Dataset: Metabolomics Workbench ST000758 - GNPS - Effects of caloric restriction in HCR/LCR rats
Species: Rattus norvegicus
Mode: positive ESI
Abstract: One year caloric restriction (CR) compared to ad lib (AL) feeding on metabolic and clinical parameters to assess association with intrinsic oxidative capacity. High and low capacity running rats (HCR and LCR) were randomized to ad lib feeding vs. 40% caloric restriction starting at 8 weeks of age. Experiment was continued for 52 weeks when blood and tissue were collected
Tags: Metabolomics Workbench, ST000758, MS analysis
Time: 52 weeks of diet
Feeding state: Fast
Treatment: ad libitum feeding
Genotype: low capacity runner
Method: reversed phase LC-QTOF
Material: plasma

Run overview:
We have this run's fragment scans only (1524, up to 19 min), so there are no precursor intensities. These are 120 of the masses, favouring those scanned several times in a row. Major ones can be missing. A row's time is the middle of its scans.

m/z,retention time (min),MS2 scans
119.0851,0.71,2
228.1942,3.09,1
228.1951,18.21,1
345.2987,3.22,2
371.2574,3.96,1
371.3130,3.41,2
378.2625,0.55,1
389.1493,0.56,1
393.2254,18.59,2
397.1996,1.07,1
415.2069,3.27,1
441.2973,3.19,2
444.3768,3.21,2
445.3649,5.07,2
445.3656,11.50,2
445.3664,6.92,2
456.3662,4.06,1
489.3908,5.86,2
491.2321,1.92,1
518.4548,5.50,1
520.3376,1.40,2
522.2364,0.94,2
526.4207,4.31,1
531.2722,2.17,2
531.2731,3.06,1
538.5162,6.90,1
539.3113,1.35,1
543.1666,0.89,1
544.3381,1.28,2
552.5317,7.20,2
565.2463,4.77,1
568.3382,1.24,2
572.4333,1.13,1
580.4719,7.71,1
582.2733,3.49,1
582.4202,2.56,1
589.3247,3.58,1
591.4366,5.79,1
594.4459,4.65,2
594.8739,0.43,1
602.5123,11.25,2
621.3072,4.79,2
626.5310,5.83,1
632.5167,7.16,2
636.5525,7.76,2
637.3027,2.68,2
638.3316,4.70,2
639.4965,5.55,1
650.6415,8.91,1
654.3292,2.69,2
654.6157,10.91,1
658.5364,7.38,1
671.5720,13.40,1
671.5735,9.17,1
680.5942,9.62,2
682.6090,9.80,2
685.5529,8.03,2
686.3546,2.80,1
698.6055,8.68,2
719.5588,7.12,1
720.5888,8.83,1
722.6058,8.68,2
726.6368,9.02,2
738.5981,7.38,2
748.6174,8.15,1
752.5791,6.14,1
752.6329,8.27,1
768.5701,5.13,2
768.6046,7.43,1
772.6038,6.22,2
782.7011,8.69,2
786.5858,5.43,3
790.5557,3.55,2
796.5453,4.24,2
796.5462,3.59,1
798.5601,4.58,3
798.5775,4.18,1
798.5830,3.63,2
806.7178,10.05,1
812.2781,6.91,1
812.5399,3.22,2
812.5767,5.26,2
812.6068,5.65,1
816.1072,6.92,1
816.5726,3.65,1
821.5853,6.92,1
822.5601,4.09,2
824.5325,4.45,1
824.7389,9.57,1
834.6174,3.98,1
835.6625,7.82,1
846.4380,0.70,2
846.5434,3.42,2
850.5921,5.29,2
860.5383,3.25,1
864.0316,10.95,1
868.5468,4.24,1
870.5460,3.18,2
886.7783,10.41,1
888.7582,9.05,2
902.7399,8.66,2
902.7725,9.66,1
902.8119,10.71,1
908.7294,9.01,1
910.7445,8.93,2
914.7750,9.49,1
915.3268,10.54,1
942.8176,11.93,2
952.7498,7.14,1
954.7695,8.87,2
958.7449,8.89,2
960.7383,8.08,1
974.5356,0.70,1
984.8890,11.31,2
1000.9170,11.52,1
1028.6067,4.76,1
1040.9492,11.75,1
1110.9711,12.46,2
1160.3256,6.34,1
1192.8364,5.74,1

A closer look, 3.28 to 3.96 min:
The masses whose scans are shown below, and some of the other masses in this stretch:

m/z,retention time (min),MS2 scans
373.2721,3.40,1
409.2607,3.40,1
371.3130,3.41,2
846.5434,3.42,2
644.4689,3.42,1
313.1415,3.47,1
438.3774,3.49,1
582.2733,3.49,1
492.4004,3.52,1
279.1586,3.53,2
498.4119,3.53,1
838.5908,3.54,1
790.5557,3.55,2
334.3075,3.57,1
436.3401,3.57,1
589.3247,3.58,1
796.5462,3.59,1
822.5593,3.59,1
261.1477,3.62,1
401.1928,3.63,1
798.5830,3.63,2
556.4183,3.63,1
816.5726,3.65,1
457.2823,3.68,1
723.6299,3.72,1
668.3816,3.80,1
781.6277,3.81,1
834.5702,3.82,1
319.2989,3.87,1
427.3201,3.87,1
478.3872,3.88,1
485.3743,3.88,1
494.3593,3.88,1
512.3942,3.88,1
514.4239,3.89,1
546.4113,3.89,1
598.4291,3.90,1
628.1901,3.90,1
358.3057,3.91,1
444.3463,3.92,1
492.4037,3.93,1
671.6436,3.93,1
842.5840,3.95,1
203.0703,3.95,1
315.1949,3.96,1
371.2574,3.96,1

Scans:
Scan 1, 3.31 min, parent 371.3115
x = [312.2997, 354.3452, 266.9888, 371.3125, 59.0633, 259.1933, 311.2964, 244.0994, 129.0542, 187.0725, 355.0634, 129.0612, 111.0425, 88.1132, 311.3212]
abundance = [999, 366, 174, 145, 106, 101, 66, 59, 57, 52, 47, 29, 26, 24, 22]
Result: Best ion formula, uncertain: C22H43O4+. A better scan would help confirm this.

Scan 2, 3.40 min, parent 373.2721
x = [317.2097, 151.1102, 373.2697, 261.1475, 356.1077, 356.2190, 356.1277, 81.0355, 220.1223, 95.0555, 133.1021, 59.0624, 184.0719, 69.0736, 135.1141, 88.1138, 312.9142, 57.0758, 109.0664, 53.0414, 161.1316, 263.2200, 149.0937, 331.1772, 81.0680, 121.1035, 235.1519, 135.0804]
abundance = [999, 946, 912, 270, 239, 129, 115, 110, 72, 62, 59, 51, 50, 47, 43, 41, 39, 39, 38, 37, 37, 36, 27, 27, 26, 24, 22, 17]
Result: Precursor loses C4H8 to 317.2097. Fragments with one fitting formula: 133.1021 C10H13+.

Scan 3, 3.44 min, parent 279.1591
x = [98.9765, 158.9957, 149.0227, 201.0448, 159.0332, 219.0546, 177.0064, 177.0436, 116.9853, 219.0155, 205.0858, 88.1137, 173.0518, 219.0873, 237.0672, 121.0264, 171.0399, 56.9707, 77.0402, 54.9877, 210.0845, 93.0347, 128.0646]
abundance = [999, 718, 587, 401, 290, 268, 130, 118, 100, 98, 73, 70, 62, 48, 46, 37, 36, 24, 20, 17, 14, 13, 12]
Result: Likely calcium adduct ion: CaC10H27N2O4+.

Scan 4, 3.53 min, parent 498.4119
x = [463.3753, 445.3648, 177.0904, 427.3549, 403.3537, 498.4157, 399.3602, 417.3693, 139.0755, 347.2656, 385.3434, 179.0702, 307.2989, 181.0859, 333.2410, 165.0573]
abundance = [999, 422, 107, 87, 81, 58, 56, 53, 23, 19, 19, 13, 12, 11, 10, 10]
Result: Ion C29H56NO5+, likely [M+NH4]+ of C29H52O5; structure open.
Peak formulas, by exact mass: 498.4157 C29H56NO5+ (precursor); 463.3753 C29H51O4+ (H2O + NH3 lost); 445.3648 C29H49O3+ (2 H2O + NH3 lost); 427.3549 C29H47O2+; 399.3602 C28H47O+; 177.0904 C11H13O2+

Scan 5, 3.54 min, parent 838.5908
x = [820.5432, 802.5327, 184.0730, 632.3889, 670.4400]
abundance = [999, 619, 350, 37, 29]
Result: Best ion formula, uncertain: C47H85NO9P+.

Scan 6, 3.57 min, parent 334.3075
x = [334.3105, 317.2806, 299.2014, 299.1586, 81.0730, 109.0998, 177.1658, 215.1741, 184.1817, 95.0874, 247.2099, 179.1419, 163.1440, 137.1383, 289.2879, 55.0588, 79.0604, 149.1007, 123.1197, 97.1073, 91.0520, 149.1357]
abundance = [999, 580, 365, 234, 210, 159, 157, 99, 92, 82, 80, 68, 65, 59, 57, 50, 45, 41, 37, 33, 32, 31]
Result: Best ion formula, uncertain: C22H40NO+. A better scan would help confirm this.

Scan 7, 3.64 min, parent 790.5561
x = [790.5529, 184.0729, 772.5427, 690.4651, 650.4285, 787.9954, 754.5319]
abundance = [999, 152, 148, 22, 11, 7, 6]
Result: Ion formula C42H81NO10P+; adduct and structure open. Likely class: Glycerophospholipids. A better scan would help confirm this.
Peak formulas, by exact mass: 790.5529 C42H81NO10P+ (precursor); 690.4651 C40H67O7P+•; 184.0729 C5H15NO4P+

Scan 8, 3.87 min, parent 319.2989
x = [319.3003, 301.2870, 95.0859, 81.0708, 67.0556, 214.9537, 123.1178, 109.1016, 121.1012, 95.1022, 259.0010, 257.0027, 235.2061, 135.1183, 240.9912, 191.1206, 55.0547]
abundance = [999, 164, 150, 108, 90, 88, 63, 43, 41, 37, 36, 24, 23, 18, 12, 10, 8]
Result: Best ion formula, uncertain: C22H39O+. A better scan would help confirm this.
Peak formulas, by exact mass: 319.3003 C22H39O+ (precursor); 301.2870 C22H37+ (H2O lost); 235.2061 C16H27O+ (C6H12 lost); 123.1178 C9H15+; 121.1012 C9H13+; 109.1016 C8H13+; 95.0859 C7H11+; 81.0708 C6H9+; 55.0547 C4H7+

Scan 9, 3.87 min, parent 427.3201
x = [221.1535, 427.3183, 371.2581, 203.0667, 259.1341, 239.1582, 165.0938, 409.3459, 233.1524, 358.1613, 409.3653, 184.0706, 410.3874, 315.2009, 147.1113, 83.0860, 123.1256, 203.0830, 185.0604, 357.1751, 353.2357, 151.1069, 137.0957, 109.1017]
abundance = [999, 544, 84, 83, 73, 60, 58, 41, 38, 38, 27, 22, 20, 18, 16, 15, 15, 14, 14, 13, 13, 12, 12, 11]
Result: Best ion formula, uncertain: C28H43O3+. A better scan would help confirm this.
Peak formulas, by exact mass: 427.3183 C28H43O3+ (precursor); 371.2581 C24H35O3+ (C4H8 lost); 259.1341 C16H19O3+; 221.1535 C14H21O2+

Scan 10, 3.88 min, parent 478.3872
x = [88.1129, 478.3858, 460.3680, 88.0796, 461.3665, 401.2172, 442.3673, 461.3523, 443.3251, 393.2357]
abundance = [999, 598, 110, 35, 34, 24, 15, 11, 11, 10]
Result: Best ion formula, uncertain: C29H52NO4+.
Peak formulas, by exact mass: 478.3858 C29H52NO4+ (precursor); 88.1129 C5H14N+

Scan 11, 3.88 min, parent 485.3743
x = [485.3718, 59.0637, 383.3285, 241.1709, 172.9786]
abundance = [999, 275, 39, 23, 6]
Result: Best ion formula, uncertain: C30H49N2O3+. Another ion of the same compound would help confirm this.

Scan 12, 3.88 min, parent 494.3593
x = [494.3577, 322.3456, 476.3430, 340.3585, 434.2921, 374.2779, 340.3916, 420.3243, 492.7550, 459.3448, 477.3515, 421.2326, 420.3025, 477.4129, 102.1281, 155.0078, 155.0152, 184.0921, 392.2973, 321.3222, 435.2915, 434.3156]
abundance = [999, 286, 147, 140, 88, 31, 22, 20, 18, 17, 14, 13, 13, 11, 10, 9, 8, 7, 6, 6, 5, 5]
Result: Probably LPE O-20:1, C25H52NO6P, as [M+H]+. A better scan would help confirm this.
Peak formulas, by exact mass: 494.3577 C25H53NO6P+ (precursor); 420.3243 C22H47NO4P+ (C3H6O2 lost); 340.3916 C23H50N+; 340.3585 C22H46NO+; 322.3456 C22H44N+

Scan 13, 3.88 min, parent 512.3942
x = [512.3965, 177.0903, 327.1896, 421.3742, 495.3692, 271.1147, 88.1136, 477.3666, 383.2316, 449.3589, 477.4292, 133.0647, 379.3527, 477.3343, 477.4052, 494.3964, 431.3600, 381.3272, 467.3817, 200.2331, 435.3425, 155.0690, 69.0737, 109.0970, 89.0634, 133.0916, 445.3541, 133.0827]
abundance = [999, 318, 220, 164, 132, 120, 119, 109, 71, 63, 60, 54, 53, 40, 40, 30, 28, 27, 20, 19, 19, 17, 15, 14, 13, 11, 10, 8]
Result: Best ion formula, uncertain: C29H54NO6+. A better scan would help confirm this.

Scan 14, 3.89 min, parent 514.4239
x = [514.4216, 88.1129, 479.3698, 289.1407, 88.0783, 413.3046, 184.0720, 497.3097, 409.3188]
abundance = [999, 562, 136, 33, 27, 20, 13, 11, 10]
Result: Fragments with one fitting formula: 88.1129 C5H14N+. Ranked ion formulas (unconfirmed): C33H56NO3+, score 0.50. The first would be C33H55NO3 as [M+H]+.

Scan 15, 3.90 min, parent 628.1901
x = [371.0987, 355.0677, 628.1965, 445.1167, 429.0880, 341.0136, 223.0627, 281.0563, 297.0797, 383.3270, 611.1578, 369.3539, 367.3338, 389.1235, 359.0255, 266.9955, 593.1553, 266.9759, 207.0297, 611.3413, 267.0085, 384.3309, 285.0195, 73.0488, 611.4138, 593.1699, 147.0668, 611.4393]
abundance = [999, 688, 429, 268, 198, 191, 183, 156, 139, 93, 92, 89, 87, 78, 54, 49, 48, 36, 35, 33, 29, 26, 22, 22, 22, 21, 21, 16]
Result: Likely siloxane background ion.

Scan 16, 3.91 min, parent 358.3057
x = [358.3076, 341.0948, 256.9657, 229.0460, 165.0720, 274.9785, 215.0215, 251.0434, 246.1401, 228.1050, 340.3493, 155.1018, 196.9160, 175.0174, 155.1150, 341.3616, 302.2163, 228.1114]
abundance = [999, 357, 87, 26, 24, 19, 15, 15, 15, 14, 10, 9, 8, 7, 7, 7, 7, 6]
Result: Ion formula C22H41NNaO+; adduct and structure open. Another ion of the same compound would help confirm this.

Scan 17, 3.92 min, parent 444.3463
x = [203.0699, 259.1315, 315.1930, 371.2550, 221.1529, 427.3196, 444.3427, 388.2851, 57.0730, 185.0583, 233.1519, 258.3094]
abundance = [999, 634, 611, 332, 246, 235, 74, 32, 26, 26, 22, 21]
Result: Ion C28H46NO3+, likely [M+NH4]+ of C28H42O3; structure open.
Peak formulas, by exact mass: 444.3427 C28H46NO3+ (precursor); 427.3196 C28H43O3+ (NH3 lost); 259.1315 C16H19O3+; 221.1529 C14H21O2+; 203.0699 C12H11O3+
Ranked candidates for C28H42O3 [M+NH4]+: 0.25 CC(C)(C)c1cc(Oc2cc(C(C)(C)C)cc(C(C)(C)C)c2O)c(O)c(C(C)(C)C)c1; 0.21 CC(C)(C)c1cc(Oc2cc(C(C)(C)C)c(O)c(C(C)(C)C)c2)cc(C(C)(C)C)c1O; 0.06 CC(C)(C)c1cc(Oc2cc(C(C)(C)C)c(O)cc2C(C)(C)C)c(C(C)(C)C)cc1O; 0.05 CC(C)(C)c1cc(O)cc(C(C)(C)C)c1Oc1c(C(C)(C)C)cc(O)cc1C(C)(C)C; 0.03 CC(C)(C)c1c(O)ccc(Oc2ccc(O)c(C(C)(C)C)c2C(C)(C)C)c1C(C)(C)C; 0.40 other

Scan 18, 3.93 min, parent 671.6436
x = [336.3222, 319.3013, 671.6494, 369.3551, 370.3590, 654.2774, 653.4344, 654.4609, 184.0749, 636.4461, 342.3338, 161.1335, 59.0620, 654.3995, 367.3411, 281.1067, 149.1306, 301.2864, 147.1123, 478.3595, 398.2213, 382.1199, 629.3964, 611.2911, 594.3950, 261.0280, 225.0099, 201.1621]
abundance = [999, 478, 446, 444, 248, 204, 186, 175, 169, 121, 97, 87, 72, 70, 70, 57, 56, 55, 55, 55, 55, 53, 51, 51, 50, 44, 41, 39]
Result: Ion formula C44H83N2O2+; adduct and structure open. A better scan would help confirm this.

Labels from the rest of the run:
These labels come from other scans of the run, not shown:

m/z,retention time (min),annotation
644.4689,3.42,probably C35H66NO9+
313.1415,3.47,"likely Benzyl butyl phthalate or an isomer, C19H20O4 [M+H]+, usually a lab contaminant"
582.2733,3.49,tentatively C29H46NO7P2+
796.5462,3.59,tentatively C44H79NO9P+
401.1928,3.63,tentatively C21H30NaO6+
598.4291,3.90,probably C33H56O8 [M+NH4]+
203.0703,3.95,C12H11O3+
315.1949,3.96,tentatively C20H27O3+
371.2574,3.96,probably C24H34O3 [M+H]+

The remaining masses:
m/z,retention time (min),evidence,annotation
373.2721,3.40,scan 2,unassigned
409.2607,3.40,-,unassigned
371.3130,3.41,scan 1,tentatively C22H43O4+
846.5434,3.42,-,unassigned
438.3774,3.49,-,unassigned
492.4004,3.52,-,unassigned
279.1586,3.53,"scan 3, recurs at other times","probably a calcium adduct ion (perhaps background, or a peak's tail)"
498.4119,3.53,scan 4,probably C29H52O5 [M+NH4]+
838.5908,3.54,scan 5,tentatively C47H85NO9P+
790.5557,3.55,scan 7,probably C42H81NO10P+
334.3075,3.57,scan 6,tentatively C22H40NO+
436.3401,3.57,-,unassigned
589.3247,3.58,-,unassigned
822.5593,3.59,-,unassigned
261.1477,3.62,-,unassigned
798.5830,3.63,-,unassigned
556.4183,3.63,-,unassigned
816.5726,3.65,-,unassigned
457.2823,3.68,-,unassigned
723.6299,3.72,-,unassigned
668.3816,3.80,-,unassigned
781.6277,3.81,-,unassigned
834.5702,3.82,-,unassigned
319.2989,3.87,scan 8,tentatively C22H39O+
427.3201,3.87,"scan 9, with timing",probably [M+H]+ of the molecule that gives 444.3463 (C28H42O3)
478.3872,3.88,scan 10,tentatively C29H52NO4+
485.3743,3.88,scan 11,tentatively C30H49N2O3+
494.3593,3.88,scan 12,"likely LPE O-20:1, C25H52NO6P [M+H]+"
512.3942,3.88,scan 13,tentatively C29H54NO6+
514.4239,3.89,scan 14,unassigned
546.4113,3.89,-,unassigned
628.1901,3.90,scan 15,probably a siloxane background ion
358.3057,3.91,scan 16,probably C22H41NNaO+
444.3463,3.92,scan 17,probably C28H42O3 [M+NH4]+
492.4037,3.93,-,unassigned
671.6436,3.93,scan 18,probably C44H83N2O2+
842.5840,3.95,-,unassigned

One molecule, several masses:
- At 3.92 min, 2 masses probably come from one molecule, C28H42O3: 444.3463 [M+NH4]+ and 427.3201 [M+H]+.